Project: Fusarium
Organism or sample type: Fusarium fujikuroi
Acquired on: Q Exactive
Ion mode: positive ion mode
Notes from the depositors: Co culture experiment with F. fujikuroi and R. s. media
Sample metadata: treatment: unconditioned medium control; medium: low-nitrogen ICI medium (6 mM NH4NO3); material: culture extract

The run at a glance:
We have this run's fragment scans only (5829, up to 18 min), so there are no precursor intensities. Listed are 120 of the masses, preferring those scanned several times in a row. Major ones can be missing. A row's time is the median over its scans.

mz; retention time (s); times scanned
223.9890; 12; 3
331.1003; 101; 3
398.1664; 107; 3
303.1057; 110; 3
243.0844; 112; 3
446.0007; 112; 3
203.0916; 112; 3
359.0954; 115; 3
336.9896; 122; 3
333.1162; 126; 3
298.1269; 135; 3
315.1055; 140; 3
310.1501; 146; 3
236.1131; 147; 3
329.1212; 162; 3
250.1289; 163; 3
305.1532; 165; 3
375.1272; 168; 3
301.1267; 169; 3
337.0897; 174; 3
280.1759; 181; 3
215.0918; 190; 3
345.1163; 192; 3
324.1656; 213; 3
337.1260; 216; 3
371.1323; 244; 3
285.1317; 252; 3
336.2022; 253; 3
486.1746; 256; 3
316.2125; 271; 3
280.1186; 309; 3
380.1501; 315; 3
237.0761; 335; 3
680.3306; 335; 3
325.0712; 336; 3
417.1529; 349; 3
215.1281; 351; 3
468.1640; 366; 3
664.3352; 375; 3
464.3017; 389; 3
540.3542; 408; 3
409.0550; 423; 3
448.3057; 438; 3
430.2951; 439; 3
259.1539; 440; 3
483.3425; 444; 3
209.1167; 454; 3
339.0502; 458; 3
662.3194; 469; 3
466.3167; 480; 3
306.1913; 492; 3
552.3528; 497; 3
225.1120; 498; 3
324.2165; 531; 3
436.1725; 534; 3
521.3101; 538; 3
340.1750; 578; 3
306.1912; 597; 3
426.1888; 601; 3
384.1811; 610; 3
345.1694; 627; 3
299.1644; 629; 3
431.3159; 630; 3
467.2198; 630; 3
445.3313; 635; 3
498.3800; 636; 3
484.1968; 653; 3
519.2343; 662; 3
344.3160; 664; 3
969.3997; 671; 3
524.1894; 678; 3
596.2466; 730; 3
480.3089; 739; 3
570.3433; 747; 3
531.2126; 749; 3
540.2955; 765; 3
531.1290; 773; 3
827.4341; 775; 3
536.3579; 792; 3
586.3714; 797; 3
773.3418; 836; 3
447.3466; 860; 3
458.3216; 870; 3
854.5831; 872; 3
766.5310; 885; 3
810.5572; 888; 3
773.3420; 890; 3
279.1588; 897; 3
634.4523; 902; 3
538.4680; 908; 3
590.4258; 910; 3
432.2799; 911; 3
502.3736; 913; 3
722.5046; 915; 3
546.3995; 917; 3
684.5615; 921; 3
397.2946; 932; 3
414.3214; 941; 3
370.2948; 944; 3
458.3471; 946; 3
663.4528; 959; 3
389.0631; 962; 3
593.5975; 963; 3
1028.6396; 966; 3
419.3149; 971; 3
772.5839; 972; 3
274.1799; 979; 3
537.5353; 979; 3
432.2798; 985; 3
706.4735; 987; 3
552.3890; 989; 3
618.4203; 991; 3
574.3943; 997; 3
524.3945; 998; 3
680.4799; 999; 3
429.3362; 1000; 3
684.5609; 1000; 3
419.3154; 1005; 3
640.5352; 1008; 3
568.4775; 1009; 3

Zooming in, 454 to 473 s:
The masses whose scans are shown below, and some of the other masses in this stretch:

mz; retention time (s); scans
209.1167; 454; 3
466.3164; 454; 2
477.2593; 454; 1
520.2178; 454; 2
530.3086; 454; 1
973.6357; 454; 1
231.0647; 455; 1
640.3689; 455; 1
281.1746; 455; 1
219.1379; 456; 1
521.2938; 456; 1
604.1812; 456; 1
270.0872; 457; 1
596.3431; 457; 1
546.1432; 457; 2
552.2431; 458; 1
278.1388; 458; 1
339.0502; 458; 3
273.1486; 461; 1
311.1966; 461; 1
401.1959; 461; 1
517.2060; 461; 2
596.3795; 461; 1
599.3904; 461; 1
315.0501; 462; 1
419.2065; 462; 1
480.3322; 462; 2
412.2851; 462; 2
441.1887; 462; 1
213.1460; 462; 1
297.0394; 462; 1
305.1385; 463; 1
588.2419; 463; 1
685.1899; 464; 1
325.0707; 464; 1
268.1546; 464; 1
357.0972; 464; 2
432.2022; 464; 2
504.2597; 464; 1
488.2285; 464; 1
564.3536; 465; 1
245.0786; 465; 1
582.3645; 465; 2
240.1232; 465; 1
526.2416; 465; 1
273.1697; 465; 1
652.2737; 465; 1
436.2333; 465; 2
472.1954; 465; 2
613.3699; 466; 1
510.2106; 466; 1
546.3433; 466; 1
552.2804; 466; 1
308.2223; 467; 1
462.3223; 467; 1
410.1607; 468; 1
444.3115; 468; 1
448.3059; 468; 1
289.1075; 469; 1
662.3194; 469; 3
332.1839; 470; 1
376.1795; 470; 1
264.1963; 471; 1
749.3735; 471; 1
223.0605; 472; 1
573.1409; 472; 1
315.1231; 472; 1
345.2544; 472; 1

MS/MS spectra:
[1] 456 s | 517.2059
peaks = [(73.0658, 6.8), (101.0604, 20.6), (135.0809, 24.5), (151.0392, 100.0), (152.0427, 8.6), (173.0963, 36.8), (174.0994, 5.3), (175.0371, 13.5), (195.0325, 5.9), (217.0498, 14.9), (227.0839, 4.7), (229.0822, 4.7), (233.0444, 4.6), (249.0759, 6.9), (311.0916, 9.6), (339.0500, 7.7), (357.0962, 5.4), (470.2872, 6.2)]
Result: Likely formula C27H32O10 ([M+H]+, ion C27H33O10+).
Assigned peaks:
  73.0658 C4H9O+
  101.0604 C5H9O2+
  135.0809 C9H11O+
  151.0392 C8H7O3+
  173.0963 C12H13O+
  217.0498 C12H9O4+
  233.0444 C12H9O5+
  249.0759 C13H13O5+
  311.0916 C18H15O5+

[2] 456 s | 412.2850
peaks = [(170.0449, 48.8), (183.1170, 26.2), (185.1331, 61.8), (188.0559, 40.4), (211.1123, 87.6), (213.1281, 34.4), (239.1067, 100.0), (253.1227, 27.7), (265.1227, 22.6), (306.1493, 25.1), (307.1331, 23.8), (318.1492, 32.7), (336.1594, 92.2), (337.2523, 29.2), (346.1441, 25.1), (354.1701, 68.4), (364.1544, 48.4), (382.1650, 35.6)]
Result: Unknown.

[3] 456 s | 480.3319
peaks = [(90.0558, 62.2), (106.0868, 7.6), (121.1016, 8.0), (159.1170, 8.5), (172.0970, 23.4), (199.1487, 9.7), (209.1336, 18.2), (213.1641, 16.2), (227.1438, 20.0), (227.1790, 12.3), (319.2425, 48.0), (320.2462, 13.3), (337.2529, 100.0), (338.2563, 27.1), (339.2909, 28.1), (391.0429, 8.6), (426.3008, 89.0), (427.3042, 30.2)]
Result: C27H45NO6, [M+H]+: Ala-CA or an isomer (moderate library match). CC(NC(=O)CCC(C)C1CCC2C3C(O)CC4CC(O)CCC4(C)C3CC(O)C12C)C(=O)O.
Assigned peaks:
  90.0558 C3H8NO2+
  121.1016 C9H13+
  159.1170 C12H15+
  172.0970 C8H14NO3+
  199.1487 C15H19+
  209.1336 C16H17+
  213.1641 C16H21+
  227.1438 C16H19O+
  319.2425 C24H31+
  337.2529 C24H33O+
  426.3008 C27H40NO3+ loss of 3 H2O

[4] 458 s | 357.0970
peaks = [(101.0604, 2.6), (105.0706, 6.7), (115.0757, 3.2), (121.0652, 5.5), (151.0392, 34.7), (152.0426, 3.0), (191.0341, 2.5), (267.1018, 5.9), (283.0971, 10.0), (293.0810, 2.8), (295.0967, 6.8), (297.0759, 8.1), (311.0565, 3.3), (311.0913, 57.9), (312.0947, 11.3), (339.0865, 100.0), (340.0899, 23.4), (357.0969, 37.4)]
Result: Likely formula C19H16O7 ([M+H]+, ion C19H17O7+).
Assigned peaks:
  105.0706 C8H9+
  121.0652 C8H9O+
  151.0392 C8H7O3+
  267.1018 C17H15O3+ loss of C2H2O4
  283.0971 C17H15O4+ loss of C2H2O3
  295.0967 C18H15O4+ loss of CH2O3
  297.0759 C17H13O5+ loss of C2H4O2
  311.0913 C18H15O5+ loss of CH2O2
  339.0865 C19H15O6+ loss of H2O
  357.0969 C19H17O7+ (precursor)

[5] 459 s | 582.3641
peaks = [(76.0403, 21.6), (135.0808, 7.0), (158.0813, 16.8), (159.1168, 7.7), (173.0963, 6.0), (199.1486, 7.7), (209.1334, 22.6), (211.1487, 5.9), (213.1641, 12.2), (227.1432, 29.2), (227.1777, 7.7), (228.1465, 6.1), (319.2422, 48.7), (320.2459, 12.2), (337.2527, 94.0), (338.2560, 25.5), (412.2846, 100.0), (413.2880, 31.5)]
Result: Fragments with one fitting formula: 159.1168 C12H15+, 135.0808 C9H11O+, 76.0403 C2H6NO2+.

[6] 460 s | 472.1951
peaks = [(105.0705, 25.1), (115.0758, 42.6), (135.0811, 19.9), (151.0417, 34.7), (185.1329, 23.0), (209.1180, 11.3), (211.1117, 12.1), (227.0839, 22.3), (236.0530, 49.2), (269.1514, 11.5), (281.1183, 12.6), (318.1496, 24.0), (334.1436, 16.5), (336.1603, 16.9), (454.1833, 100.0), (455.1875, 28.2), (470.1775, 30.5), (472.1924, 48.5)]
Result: Tentative composition C25H30NO8+. This scan alone may not settle the call.
Assigned peaks:
  105.0705 C8H9+
  115.0758 C6H11O2+
  135.0811 C9H11O+
  185.1329 C14H17+
  209.1180 C12H17O3+
  211.1117 C15H15O+
  281.1183 C18H17O3+ loss of C7H13NO5
  318.1496 C21H20NO2+ loss of C4H10O6
  334.1436 C21H20NO3+ loss of C4H10O5
  336.1603 C21H22NO3+ loss of C4H8O5

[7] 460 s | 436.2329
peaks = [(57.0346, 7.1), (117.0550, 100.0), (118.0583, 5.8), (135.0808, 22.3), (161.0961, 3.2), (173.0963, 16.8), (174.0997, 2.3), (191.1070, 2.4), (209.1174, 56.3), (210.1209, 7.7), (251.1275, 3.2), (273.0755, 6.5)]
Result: Likely formula C23H30O7 ([M+NH4]+, ion C23H34NO7+).
Possible structures for C23H30O7 [M+NH4]+ (probability):
  20% CC(=O)OCC(O)COc1ccc(C(C)(C)c2ccc(OCC(O)CO)cc2)cc1 (in silico)
  4% CC(=O)OC(CO)COc1ccc(C(C)(C)c2ccc(OCC(O)CO)cc2)cc1 (in silico)
  76% not listed
Assigned peaks:
  57.0346 C3H5O+
  117.0550 C5H9O3+
  135.0808 C9H11O+
  173.0963 C12H13O+
  209.1174 C12H17O3+

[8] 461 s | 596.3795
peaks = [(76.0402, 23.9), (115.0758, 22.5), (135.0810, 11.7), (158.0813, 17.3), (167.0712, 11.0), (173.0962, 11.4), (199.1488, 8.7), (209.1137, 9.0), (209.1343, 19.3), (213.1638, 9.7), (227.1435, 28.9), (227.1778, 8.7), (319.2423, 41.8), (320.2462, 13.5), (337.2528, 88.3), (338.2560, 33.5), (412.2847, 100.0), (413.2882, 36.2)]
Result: Fragments with one fitting formula: 135.0810 C9H11O+, 115.0758 C6H11O2+, 76.0402 C2H6NO2+.

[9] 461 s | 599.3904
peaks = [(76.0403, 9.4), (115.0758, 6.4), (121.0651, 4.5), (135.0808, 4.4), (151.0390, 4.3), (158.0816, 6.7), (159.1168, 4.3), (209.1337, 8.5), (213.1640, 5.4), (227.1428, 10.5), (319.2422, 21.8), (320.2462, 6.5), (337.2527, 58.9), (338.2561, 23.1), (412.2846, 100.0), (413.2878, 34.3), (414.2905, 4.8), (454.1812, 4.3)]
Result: Fragments with one fitting formula: 158.0816 C7H12NO3+, 115.0758 C6H11O2+, 76.0403 C2H6NO2+.

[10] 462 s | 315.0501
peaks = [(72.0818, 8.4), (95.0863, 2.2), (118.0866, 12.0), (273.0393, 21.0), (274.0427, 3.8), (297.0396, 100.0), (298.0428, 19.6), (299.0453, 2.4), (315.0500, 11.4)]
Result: Precursor loses H2O to 297.0396. Fragments with one fitting formula: 118.0866 C5H12NO2+, 72.0818 C4H10N+.

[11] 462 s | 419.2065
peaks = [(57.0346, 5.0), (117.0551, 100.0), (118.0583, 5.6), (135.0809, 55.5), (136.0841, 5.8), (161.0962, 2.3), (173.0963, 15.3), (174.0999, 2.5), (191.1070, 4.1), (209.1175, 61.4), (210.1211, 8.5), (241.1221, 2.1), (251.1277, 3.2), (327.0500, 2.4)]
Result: Appears at about the same time as scan 7, and together they fit one molecule, C23H30O7, as [M+NH4]+ there and [M+H]+ here. That would make the ion C23H31O7+.
Possible structures for C23H30O7 [M+H]+ (probability):
  14% CC(=O)OCC(O)COc1ccc(C(C)(C)c2ccc(OCC(O)CO)cc2)cc1 (in silico)
  5% CC(=O)OC(CO)COc1ccc(C(C)(C)c2ccc(OCC(O)CO)cc2)cc1 (in silico)
  81% not listed
Assigned peaks:
  57.0346 C3H5O+
  117.0551 C5H9O3+
  135.0809 C9H11O+
  173.0963 C12H13O+
  191.1070 C12H15O2+
  209.1175 C12H17O3+

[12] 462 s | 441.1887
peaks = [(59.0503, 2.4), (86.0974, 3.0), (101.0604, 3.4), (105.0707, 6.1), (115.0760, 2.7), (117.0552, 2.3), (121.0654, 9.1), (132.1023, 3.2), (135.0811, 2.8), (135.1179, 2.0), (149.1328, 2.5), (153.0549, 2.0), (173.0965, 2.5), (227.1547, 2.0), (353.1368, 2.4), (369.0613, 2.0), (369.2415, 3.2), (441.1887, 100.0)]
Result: Elutes with scan 7, and the two masses fit one molecule, C23H30O7, as [M+NH4]+ there and [M+Na]+ here. From this scan alone: Fragments with one fitting formula: 149.1328 C11H17+, 135.1179 C10H15+, 135.0811 C9H11O+, 132.1023 C6H14NO2+, 121.0654 C8H9O+, 117.0552 C5H9O3+, 115.0760 C6H11O2+, 105.0707 C8H9+, 101.0604 C5H9O2+, 86.0974 C5H12N+.

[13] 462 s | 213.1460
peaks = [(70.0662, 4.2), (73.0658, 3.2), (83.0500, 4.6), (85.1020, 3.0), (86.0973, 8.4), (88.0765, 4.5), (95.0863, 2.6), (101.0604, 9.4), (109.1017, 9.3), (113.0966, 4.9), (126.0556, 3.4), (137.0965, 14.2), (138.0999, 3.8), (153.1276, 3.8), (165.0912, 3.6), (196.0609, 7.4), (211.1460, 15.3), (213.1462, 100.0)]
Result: Fragments with one fitting formula: 137.0965 C9H13O+, 85.1020 C6H13+, 73.0658 C4H9O+.

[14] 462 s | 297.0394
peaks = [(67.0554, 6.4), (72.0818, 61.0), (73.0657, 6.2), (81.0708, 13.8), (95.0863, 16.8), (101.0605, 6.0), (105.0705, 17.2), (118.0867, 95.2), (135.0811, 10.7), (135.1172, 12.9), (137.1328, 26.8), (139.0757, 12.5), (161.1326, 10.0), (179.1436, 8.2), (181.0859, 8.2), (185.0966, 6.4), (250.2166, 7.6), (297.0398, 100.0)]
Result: Fragments with one fitting formula: 118.0867 C5H12NO2+, 101.0605 C5H9O2+, 95.0863 C7H11+, 81.0708 C6H9+, 73.0657 C4H9O+, 72.0818 C4H10N+.

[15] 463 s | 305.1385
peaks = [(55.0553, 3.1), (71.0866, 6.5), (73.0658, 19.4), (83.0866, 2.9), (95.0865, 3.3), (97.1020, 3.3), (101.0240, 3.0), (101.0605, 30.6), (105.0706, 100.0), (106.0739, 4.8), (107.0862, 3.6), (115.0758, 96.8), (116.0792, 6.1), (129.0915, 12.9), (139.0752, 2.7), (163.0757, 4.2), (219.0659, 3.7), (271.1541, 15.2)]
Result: Tentative composition C17H21O5+.
Assigned peaks:
  71.0866 C5H11+
  73.0658 C4H9O+
  101.0605 C5H9O2+
  105.0706 C8H9+
  115.0758 C6H11O2+ loss of C11H10O3
  129.0915 C7H13O2+ loss of C10H8O3
  163.0757 C10H11O2+ loss of C7H10O3

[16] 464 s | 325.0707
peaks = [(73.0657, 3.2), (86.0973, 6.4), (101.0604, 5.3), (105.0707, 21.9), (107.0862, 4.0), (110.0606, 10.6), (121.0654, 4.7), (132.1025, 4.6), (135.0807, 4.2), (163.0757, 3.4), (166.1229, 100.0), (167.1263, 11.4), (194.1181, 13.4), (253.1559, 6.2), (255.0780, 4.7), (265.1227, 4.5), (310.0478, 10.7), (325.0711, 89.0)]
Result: Tentative composition C18H13O6+. This ion alone may not settle the call. Some main peaks are unassigned, so the spectrum may be mixed.

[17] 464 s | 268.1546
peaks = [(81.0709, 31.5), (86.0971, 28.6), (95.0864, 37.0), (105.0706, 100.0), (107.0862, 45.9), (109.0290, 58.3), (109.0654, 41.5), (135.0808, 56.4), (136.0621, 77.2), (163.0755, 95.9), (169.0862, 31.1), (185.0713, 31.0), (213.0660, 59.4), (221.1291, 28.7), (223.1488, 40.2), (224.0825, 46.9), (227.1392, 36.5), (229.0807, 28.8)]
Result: Composition C14H22NO4+; not identified further.
Assigned peaks:
  81.0709 C6H9+ loss of C8H13NO4
  95.0864 C7H11+ loss of C7H11NO4
  105.0706 C8H9+ loss of C6H13NO4
  107.0862 C8H11+ loss of C6H11NO4
  109.0290 C6H5O2+ loss of C8H17NO2
  109.0654 C7H9O+ loss of C7H13NO3
  135.0808 C9H11O+ loss of C5H11NO3
  163.0755 C10H11O2+ loss of C4H11NO2
  169.0862 C9H13O3+ loss of C5H9NO

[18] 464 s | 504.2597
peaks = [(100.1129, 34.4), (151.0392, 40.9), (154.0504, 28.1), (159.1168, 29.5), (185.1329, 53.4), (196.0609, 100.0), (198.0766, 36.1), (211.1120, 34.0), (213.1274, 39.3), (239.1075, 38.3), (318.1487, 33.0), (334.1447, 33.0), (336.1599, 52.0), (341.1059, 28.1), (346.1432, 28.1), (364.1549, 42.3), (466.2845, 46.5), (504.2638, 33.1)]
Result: Fragments with one fitting formula: 159.1168 C12H15+, 154.0504 C7H8NO3+, 100.1129 C6H14N+.

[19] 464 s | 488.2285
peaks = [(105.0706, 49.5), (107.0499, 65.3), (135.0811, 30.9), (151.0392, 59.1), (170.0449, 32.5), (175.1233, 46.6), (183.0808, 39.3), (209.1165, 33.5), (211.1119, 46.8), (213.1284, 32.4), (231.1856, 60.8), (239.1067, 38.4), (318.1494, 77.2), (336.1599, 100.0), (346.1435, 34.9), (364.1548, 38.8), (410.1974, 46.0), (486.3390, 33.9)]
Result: Tentative composition C26H34NO8+. This ion alone may not settle the call.
Assigned peaks:
  105.0706 C8H9+
  107.0499 C7H7O+
  135.0811 C9H11O+
  151.0392 C8H7O3+
  170.0449 C7H8NO4+
  183.0808 C13H11O+
  211.1119 C15H15O+
  213.1284 C15H17O+
  239.1067 C16H15O2+
  336.1599 C21H22NO3+ loss of C5H12O5
  346.1435 C19H22O6+•
  410.1974 C24H28NO5+ loss of C2H6O3

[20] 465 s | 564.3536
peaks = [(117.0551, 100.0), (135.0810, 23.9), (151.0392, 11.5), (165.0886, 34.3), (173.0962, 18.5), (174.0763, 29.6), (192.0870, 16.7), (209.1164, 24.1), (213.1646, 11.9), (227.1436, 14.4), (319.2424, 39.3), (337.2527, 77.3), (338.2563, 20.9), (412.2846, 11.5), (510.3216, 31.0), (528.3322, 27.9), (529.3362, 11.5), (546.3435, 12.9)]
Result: Precursor loses H2O to 546.3435. Fragments with one fitting formula: 135.0810 C9H11O+, 117.0551 C5H9O3+.

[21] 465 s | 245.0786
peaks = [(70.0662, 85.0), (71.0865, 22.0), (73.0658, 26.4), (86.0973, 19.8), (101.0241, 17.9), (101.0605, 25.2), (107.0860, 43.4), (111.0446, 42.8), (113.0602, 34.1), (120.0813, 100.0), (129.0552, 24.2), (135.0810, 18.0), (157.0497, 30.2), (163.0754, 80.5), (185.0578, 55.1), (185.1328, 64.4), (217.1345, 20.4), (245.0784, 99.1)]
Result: Precursor loses C2H4O2 to 185.0578. Fragments with one fitting formula: 135.0810 C9H11O+, 129.0552 C6H9O3+, 113.0602 C6H9O2+, 111.0446 C6H7O2+, 107.0860 C8H11+, 101.0605 C5H9O2+, 101.0241 C4H5O3+, 86.0973 C5H12N+, 73.0658 C4H9O+, 71.0865 C5H11+.

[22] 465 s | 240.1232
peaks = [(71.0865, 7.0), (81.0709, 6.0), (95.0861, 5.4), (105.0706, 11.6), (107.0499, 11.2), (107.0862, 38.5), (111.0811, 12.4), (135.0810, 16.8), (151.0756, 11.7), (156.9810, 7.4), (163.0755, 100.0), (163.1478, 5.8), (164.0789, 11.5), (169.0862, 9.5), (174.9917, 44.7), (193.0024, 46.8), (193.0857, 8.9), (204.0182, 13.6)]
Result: Composition C12H18NO4+; not identified further.
Assigned peaks:
  71.0865 C5H11+ loss of C7H7NO4
  81.0709 C6H9+ loss of C6H9NO4
  95.0861 C7H11+ loss of C5H7NO4
  105.0706 C8H9+ loss of C4H9NO4
  107.0499 C7H7O+ loss of C5H11NO3
  107.0862 C8H11+ loss of C4H7NO4
  111.0811 C7H11O+ loss of C5H7NO3
  135.0810 C9H11O+ loss of C3H7NO3
  151.0756 C9H11O2+ loss of C3H7NO2
  163.0755 C10H11O2+ loss of C2H7NO2
  169.0862 C9H13O3+ loss of C3H5NO
  193.0857 C11H13O3+ loss of CH5NO

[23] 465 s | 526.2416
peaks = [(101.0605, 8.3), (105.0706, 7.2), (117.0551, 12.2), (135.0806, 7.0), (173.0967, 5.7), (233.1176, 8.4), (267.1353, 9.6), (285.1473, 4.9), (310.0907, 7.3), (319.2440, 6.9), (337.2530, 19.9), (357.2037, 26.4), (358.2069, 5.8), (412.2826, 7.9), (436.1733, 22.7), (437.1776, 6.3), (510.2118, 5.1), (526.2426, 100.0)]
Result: Fragments with one fitting formula: 117.0551 C5H9O3+, 105.0706 C8H9+, 101.0605 C5H9O2+.

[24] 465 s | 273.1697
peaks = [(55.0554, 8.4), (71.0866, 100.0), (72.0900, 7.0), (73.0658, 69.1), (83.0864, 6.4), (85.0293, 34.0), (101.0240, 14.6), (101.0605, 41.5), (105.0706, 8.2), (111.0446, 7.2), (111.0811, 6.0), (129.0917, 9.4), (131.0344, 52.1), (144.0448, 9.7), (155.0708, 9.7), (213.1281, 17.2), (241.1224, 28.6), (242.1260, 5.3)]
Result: Tentative composition C14H25O5+.
Assigned peaks:
  55.0554 C4H7+
  71.0866 C5H11+
  73.0658 C4H9O+
  83.0864 C6H11+ loss of C8H14O5
  85.0293 C4H5O2+ loss of C10H20O3
  101.0240 C4H5O3+ loss of C10H20O2
  101.0605 C5H9O2+ loss of C9H16O3
  105.0706 C8H9+
  111.0446 C6H7O2+ loss of C8H18O3
  111.0811 C7H11O+ loss of C7H14O4
  129.0917 C7H13O2+ loss of C7H12O3
  131.0344 C5H7O4+ loss of C9H18O
  155.0708 C8H11O3+ loss of C6H14O2

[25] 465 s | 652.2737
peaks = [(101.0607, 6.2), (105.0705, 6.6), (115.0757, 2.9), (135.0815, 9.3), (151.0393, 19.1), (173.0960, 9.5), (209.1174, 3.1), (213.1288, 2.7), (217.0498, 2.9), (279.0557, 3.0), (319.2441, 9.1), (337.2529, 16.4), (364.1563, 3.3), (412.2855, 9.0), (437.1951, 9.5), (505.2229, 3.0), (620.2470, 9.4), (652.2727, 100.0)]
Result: Fragments with one fitting formula: 135.0815 C9H11O+, 115.0757 C6H11O2+, 105.0705 C8H9+, 101.0607 C5H9O2+. Tentative formulas, best first: C33H43NNaO11+ 0.08.

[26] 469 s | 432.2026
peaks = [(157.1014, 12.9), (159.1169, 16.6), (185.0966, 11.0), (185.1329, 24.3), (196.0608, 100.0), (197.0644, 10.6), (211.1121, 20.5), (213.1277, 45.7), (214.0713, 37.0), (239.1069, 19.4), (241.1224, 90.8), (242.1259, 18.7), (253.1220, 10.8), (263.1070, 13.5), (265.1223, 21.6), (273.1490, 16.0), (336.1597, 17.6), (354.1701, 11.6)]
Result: Likely calcium adduct ion: CaC17H34N3O7+.

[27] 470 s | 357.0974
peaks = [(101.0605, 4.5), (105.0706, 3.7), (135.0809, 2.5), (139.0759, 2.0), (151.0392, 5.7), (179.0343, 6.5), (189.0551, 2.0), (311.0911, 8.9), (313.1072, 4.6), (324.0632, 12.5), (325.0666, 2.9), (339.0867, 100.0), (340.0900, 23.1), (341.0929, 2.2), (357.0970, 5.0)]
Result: Likely formula C19H16O7 ([M+H]+, ion C19H17O7+).
Assigned peaks:
  101.0605 C5H9O2+
  151.0392 C8H7O3+
  179.0343 C9H7O4+ loss of C10H10O3
  311.0911 C18H15O5+ loss of CH2O2
  313.1072 C18H17O5+ loss of CO2
  324.0632 C18H12O6+•
  339.0867 C19H15O6+ loss of H2O
  357.0970 C19H17O7+ (precursor)

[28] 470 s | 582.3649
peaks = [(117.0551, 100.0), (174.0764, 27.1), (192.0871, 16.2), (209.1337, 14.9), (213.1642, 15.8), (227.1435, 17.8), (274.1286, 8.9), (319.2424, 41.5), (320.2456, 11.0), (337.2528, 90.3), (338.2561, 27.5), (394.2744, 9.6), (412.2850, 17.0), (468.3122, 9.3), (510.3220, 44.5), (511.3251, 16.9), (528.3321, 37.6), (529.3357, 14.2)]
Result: Tentative composition C31H52NO9+.
Assigned peaks:
  117.0551 C5H9O3+
  174.0764 C7H12NO4+
  192.0871 C7H14NO5+
  209.1337 C16H17+
  213.1642 C16H21+
  227.1435 C16H19O+
  274.1286 C12H20NO6+
  319.2424 C24H31+
  412.2850 C23H40O6+•
  468.3122 C29H42NO4+
  510.3220 C31H44NO5+
  528.3321 C31H46NO6+ loss of 3 H2O

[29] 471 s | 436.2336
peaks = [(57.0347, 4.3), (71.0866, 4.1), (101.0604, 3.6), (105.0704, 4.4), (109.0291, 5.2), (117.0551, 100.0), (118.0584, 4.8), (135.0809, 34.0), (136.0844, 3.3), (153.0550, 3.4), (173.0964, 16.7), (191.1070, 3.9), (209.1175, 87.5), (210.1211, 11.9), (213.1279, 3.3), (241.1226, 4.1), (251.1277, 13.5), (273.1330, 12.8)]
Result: Likely formula C23H30O7 ([M+NH4]+, ion C23H34NO7+). Likely class: Benzene and substituted derivatives.
Possible structures for C23H30O7 [M+NH4]+ (probability):
  20% CC(=O)OCC(O)COc1ccc(C(C)(C)c2ccc(OCC(O)CO)cc2)cc1 (in silico)
  4% CC(=O)OC(CO)COc1ccc(C(C)(C)c2ccc(OCC(O)CO)cc2)cc1 (in silico)
  76% not listed
Assigned peaks:
  57.0347 C3H5O+
  71.0866 C5H11+
  105.0704 C8H9+
  109.0291 C6H5O2+
  117.0551 C5H9O3+
  135.0809 C9H11O+
  173.0964 C12H13O+
  209.1175 C12H17O3+
  241.1226 C16H17O2+ loss of C7H17NO5
  251.1277 C14H19O4+ loss of C9H15NO3
  273.1330 C13H21O6+ loss of C10H13NO

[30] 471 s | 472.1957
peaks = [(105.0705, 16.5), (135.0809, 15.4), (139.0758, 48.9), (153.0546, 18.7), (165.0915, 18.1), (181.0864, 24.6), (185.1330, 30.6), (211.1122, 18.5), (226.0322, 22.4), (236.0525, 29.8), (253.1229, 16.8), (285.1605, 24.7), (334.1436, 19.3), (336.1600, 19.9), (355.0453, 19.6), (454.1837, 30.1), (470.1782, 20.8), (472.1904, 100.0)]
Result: Fragments with one fitting formula: 135.0809 C9H11O+, 105.0705 C8H9+. Tentative formulas, best first: C23H31NNaO8+ 0.23.

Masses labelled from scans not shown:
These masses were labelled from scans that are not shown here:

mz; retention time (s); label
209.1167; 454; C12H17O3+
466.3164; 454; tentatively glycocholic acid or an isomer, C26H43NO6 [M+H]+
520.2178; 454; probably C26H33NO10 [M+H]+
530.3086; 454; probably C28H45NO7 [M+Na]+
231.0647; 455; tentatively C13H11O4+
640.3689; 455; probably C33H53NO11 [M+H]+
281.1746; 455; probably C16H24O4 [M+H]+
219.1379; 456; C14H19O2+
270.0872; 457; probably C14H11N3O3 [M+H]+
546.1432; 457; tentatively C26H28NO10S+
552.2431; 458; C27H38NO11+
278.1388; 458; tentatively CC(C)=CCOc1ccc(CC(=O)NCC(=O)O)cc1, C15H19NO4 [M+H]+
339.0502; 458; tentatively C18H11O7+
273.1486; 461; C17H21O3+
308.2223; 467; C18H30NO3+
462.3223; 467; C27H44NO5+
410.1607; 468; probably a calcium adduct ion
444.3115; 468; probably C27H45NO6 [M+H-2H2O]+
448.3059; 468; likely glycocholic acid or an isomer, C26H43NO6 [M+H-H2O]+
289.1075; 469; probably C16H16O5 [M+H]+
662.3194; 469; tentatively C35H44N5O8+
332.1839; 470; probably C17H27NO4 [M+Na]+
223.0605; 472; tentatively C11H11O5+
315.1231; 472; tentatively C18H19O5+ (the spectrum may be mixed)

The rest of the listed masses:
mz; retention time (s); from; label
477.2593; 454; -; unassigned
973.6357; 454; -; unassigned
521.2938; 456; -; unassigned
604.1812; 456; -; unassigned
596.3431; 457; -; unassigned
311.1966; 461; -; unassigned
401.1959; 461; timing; probably [M+H-H2O]+ of the molecule that gives 419.2065 (C23H30O7)
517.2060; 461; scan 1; probably C27H32O10 [M+H]+
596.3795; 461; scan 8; unassigned
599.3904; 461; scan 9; unassigned
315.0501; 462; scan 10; unassigned
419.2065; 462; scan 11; probably C23H30O7 [M+H]+
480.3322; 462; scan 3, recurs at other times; tentatively Ala-CA or an isomer, C27H45NO6 [M+H]+ (perhaps background, or a peak's tail)
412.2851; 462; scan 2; unassigned
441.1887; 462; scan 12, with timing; probably [M+Na]+ of the molecule that gives 419.2065 (C23H30O7)
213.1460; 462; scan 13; unassigned
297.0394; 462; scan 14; unassigned
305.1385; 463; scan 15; tentatively C17H21O5+
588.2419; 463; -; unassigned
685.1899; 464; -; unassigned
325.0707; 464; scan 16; tentatively C18H13O6+ (the spectrum may be mixed)
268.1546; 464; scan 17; C14H22NO4+
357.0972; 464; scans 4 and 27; probably C19H16O7 [M+H]+
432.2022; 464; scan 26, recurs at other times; probably a calcium adduct ion (perhaps background, or a peak's tail)
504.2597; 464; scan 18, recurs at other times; unassigned (perhaps background, or a peak's tail)
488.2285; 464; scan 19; tentatively C26H34NO8+
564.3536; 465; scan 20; unassigned
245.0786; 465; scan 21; unassigned
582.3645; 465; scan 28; tentatively C31H52NO9+
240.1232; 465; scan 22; C12H18NO4+
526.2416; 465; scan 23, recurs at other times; unassigned (perhaps background, or a peak's tail)
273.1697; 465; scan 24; tentatively C14H25O5+
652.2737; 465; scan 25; unassigned
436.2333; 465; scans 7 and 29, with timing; probably [M+NH4]+ of the molecule that gives 419.2065 (C23H30O7)
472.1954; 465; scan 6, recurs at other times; tentatively C25H30NO8+ (perhaps background, or a peak's tail)
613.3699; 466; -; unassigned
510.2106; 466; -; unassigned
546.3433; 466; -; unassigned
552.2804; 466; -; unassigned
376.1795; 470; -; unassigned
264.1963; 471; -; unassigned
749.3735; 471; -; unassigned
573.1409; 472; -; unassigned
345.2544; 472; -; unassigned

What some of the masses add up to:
- At 462 s, 4 masses probably come from one molecule, C23H30O7: 419.2065 [M+H]+, 441.1887 [M+Na]+, 436.2333 [M+NH4]+ and 401.1959 [M+H-H2O]+.